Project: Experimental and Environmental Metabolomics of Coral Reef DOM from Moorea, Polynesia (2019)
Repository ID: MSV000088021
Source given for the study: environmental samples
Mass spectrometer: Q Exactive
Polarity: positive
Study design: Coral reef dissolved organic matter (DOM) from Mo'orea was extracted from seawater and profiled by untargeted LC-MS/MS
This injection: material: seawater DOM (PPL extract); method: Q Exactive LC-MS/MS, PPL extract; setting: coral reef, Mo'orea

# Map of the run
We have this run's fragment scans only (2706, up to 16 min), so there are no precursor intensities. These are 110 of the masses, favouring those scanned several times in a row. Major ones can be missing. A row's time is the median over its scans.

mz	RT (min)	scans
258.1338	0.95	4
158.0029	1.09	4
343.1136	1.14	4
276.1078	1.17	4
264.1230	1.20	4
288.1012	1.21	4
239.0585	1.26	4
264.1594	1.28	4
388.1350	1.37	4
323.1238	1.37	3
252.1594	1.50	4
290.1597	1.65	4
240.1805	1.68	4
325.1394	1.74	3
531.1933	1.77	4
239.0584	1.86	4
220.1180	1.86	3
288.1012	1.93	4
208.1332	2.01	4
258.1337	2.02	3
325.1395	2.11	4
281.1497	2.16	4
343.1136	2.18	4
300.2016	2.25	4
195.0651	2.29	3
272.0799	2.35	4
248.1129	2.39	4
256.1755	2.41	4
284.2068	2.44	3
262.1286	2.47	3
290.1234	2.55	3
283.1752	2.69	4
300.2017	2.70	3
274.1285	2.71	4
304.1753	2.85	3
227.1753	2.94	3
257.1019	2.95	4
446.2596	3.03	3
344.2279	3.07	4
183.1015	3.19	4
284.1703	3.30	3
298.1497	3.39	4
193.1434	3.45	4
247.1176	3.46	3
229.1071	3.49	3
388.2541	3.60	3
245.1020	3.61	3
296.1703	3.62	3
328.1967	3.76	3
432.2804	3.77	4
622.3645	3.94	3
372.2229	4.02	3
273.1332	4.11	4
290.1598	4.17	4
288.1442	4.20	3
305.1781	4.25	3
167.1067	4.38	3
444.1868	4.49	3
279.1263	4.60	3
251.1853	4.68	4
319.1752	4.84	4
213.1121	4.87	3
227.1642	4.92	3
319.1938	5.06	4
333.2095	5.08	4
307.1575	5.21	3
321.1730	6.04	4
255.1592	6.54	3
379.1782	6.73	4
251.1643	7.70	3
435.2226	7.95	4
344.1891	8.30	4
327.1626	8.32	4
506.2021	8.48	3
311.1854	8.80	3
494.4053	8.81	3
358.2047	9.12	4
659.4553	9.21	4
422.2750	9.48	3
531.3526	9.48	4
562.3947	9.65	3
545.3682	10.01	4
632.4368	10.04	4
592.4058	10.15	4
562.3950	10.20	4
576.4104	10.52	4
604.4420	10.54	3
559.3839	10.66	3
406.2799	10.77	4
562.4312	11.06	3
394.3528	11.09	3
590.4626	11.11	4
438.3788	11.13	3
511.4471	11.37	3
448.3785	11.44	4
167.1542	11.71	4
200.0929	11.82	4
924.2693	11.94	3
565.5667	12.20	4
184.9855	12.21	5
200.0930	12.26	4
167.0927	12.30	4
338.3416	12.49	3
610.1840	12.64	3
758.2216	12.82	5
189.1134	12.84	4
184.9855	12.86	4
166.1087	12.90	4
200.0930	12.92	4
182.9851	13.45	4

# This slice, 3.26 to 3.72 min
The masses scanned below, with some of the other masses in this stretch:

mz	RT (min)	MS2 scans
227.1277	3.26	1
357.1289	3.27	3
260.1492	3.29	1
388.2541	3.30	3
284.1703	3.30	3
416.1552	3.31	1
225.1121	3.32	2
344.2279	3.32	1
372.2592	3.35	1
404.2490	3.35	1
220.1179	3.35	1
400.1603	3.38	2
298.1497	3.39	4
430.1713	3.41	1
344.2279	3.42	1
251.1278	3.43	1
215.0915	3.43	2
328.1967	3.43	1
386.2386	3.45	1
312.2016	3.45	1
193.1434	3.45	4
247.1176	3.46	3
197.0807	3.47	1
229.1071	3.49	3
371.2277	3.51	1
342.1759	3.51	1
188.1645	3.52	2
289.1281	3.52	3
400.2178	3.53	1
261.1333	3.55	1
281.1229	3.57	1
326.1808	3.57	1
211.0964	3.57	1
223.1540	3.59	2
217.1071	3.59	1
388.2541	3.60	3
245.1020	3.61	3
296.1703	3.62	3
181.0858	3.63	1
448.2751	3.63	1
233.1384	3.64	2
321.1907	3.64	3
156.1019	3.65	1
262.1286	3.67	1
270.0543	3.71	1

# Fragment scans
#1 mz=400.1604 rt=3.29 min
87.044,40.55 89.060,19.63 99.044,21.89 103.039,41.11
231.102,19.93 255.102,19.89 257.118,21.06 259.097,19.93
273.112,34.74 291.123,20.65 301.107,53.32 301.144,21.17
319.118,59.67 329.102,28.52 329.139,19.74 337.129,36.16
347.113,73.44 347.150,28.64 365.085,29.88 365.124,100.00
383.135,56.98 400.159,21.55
Ion formula C18H26NO9+; adduct and structure open.

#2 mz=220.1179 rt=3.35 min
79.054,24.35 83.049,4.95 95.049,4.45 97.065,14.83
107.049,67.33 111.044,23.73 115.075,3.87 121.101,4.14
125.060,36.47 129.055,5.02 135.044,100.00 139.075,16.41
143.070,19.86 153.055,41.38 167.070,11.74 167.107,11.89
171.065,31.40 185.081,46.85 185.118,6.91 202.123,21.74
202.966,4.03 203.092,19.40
Fragment formulas: 185.081 C9H13O4+, 135.044 C8H7O2+, 107.049 C7H7O+. C9H18NO5+; most likely C9H14O5 as [M+NH4]+. No structure assigned.

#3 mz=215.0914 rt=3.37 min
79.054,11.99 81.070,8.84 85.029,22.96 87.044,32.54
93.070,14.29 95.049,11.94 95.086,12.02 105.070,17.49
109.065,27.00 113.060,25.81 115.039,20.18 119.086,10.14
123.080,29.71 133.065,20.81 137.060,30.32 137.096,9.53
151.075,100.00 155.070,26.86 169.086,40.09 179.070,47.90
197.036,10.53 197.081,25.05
Ion formula C10H15O5+; adduct and structure open.

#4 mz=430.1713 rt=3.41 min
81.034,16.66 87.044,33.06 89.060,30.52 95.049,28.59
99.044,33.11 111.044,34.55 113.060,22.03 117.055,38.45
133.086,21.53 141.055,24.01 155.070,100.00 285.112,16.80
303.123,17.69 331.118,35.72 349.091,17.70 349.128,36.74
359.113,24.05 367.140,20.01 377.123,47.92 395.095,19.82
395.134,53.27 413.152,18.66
C19H28NO10+; most likely C19H24O10 as [M+NH4]+. No structure assigned.

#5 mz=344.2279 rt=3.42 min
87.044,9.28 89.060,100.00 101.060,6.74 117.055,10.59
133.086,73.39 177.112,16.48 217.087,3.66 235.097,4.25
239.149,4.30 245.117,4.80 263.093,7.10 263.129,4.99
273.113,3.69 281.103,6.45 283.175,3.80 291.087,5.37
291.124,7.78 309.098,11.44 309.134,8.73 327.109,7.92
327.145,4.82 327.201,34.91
[M+NH4]+ of C14H30O8: heptaethylene glycol, OCCOCCOCCOCCOCCOCCOCCO, or an isomer much like it.
Possible structures for C14H30O8 [M+NH4]+ (probability):
- heptaethylene glycol, OCCOCCOCCOCCOCCOCCOCCO, p=15%
- something else, p=85%

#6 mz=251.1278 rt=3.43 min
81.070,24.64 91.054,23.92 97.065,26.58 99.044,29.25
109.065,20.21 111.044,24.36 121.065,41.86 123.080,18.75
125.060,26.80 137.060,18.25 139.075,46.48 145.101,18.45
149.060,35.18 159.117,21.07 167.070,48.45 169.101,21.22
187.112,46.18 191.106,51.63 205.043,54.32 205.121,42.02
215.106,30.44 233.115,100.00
Neutral losses: 2 H2O to 215.106, C2H4O2 to 191.106, CH2O2 + H2O to 187.112. Small ions: 167.070 C9H11O3+, 139.075 C8H11O2+, 125.060 C7H9O2+, 121.065 C8H9O+, 99.044 C5H7O2+.

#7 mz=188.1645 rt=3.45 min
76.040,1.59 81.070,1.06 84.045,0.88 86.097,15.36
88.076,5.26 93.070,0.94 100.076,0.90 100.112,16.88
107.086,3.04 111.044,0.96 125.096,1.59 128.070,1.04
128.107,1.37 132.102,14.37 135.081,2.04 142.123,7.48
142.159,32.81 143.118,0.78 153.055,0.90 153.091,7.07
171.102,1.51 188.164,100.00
C10H22NO2+; most likely C10H21NO2 as [M+H]+. No structure assigned.
Possible structures for C10H21NO2 [M+H]+ (probability):
- 2-(dibutylamino)acetic acid, CCCCN(CCCC)CC(=O)O, p=36%
- something else, p=64%

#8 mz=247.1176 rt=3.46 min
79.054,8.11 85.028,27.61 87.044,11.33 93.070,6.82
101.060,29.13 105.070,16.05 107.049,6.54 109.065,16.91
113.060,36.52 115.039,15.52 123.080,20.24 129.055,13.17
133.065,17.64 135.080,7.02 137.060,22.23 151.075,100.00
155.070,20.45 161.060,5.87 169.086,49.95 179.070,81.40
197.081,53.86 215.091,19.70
C11H19O6+; most likely C11H18O6 as [M+H]+. No structure assigned.

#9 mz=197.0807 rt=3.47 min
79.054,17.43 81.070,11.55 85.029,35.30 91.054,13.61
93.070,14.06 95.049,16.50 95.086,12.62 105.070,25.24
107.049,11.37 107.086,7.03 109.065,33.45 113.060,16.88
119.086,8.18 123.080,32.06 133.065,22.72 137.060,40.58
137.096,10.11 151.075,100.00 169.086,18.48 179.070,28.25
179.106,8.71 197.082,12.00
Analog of Hydroxyphenyllactic acid (O=C(O)C(O)Cc1ccc(O)cc1); mass difference +14.0157, +CH2. Likely C10H12O4, observed as [M+H]+. The scaffold is a hypothesis.

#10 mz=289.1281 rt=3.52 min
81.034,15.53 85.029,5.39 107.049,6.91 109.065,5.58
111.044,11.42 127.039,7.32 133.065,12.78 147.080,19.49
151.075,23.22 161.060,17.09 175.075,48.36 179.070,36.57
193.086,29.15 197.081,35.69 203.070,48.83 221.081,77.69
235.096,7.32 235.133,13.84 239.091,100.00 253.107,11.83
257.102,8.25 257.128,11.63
Fragments: 239.091 C12H15O5+, 221.081 C12H13O4+, 203.070 C12H11O3+. C13H21O7+; most likely C13H20O7 as [M+H]+. No structure assigned.

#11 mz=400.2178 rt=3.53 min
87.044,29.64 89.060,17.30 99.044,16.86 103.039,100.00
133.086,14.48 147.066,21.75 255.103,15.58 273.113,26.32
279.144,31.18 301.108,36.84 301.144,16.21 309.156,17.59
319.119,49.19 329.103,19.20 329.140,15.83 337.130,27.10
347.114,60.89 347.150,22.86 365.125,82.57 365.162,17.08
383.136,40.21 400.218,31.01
Neutral losses: C3H9NO2 to 309.156. C16H34NO10+; most likely C16H30O10 as [M+NH4]+. No structure assigned. Some main peaks are unassigned, so the spectrum may be mixed.

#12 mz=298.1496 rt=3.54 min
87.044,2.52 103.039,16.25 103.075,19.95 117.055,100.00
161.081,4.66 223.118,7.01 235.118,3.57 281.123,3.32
Ion formula C11H24NO8+; adduct and structure open.

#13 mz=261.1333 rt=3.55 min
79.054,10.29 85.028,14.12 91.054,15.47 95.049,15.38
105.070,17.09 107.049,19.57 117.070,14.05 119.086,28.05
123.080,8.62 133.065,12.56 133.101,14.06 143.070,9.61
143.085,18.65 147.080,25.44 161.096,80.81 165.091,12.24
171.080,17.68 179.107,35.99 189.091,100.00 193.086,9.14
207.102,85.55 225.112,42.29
C12H21O6+; most likely C12H20O6 as [M+H]+. No structure assigned.

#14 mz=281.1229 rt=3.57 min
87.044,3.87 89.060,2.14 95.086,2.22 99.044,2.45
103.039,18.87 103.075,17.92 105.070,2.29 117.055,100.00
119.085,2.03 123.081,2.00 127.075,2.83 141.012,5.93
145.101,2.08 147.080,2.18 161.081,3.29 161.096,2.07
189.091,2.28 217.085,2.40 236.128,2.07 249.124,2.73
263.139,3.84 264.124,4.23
Fragments: 117.055 C5H9O3+, 103.075 C5H11O2+, 103.039 C4H7O3+. C11H21O8+; most likely C11H20O8 as [M+H]+. No structure assigned. Likely class: Carboxylic acids and derivatives.
Possible structures for C11H20O8 [M+H]+ (probability):
- COC(=O)COCCOCCOCCOCC(=O)O, p=51%
- something else, p=49%

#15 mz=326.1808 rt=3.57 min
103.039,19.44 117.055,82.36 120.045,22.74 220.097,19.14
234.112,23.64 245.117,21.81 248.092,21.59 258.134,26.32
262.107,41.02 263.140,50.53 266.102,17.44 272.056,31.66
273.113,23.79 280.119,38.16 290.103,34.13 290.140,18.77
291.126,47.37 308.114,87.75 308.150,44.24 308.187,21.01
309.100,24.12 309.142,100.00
Ion formula C13H28NO8+; adduct and structure open. This scan alone may not settle the call.

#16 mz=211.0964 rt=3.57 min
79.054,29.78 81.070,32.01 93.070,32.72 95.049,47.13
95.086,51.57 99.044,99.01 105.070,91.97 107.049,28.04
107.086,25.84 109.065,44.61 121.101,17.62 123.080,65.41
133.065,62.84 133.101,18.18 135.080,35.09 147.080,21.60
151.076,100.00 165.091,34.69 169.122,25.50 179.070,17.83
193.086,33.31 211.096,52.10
Ion formula C11H15O4+; adduct and structure open.

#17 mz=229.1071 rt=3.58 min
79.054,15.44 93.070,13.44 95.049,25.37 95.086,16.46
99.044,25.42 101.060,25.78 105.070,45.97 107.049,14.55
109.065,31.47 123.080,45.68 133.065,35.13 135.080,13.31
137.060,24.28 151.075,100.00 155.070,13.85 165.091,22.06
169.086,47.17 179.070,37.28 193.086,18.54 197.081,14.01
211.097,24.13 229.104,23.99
Elutes with scan 8, and the two masses fit one molecule, C11H18O6, as [M+H]+ there and [M+H-H2O]+ here. So this ion is probably C11H17O5+.

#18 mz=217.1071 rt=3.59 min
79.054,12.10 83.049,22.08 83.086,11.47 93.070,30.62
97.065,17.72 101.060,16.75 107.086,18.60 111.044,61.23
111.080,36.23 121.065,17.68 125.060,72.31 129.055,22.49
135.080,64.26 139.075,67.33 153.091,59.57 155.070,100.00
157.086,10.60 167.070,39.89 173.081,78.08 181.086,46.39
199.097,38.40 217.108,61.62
Fragments: 173.081 C8H13O4+, 155.070 C8H11O3+, 125.060 C7H9O2+. Ion formula C10H17O5+; adduct and structure open.

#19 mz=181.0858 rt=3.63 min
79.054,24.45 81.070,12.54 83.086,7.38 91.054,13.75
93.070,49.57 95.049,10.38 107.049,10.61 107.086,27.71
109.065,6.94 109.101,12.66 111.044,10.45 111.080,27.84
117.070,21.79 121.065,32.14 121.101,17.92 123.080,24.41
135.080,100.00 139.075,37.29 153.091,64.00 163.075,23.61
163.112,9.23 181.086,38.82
Fragment formulas: 153.091 C9H13O2+, 139.075 C8H11O2+, 135.080 C9H11O+, 93.070 C7H9+. Ion formula C10H13O3+; adduct and structure open.

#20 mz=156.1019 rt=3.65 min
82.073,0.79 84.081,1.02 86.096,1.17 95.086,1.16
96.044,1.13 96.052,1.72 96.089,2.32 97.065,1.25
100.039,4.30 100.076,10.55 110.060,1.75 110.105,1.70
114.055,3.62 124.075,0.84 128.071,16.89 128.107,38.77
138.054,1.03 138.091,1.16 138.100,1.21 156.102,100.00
Assigned product ions: 128.107 C7H14NO+, 128.071 C6H10NO2+, 100.076 C5H10NO+, 100.039 C4H6NO2+. Ion formula C8H14NO2+; adduct and structure open.

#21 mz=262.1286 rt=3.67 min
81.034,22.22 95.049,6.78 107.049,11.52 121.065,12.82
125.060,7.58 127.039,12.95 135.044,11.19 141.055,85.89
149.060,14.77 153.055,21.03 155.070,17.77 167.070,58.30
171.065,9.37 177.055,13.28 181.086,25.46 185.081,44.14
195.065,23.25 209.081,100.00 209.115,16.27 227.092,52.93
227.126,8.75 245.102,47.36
C11H20NO6+; most likely C11H16O6 as [M+NH4]+. No structure assigned.

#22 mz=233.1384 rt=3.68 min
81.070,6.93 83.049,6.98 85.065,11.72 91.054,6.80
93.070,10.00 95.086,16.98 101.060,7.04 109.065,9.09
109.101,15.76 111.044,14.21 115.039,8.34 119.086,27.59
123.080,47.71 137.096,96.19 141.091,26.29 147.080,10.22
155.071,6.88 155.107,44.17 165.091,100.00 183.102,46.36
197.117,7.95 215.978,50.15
C11H21O5+; most likely C11H20O5 as [M+H]+. No structure assigned.

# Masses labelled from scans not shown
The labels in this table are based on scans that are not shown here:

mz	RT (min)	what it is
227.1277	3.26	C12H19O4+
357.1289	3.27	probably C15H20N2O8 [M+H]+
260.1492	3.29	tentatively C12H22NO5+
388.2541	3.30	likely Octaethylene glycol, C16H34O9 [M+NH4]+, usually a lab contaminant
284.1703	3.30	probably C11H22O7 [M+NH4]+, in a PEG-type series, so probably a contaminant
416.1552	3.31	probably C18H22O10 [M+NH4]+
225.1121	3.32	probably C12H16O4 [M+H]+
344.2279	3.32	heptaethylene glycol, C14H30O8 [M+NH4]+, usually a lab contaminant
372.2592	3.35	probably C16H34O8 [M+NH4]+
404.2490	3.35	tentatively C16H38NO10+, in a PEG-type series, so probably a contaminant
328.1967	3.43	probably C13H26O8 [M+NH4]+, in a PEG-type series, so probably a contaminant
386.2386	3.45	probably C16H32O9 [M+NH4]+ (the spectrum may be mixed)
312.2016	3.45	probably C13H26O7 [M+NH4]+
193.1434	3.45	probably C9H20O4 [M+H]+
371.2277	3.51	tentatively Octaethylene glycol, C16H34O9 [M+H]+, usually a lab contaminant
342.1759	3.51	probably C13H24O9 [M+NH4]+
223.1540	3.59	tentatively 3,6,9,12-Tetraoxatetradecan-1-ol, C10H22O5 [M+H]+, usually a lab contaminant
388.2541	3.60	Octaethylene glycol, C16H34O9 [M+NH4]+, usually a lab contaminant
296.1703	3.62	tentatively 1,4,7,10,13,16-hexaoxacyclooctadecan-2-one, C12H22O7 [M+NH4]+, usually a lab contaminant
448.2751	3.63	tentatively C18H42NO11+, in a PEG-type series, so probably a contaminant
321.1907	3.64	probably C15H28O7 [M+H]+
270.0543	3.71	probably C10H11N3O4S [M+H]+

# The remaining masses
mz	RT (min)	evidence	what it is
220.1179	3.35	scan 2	probably C9H14O5 [M+NH4]+
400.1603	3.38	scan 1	C18H26NO9+
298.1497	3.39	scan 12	C11H24NO8+
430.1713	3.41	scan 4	probably C19H24O10 [M+NH4]+
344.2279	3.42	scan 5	heptaethylene glycol or an isomer, C14H30O8 [M+NH4]+, usually a lab contaminant
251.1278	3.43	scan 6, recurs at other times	no label (perhaps background, or a peak's tail)
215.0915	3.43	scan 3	C10H15O5+
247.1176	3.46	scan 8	probably C11H18O6 [M+H]+
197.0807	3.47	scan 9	probably C10H12O4 [M+H]+
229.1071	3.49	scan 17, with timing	probably [M+H-H2O]+ of the molecule that gives 247.1176 (C11H18O6)
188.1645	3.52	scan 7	probably C10H21NO2 [M+H]+
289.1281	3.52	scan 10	probably C13H20O7 [M+H]+
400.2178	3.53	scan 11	probably C16H30O10 [M+NH4]+ (the spectrum may be mixed)
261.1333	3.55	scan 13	probably C12H20O6 [M+H]+
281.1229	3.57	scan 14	probably C11H20O8 [M+H]+
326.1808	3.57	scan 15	probably C13H28NO8+
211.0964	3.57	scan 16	C11H15O4+
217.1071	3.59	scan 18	C10H17O5+
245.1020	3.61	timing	probably [M+H]+ of the molecule that gives 262.1286 (C11H16O6)
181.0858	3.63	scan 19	C10H13O3+
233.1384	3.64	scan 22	probably C11H20O5 [M+H]+
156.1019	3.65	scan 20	C8H14NO2+
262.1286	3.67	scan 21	probably C11H16O6 [M+NH4]+

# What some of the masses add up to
- At 3.46 min, 2 masses probably come from one molecule, C11H18O6: 247.1176 [M+H]+ and 229.1071 [M+H-H2O]+.
- At 3.67 min, 2 masses probably come from one molecule, C11H16O6: 262.1286 [M+NH4]+ and 245.1020 [M+H]+.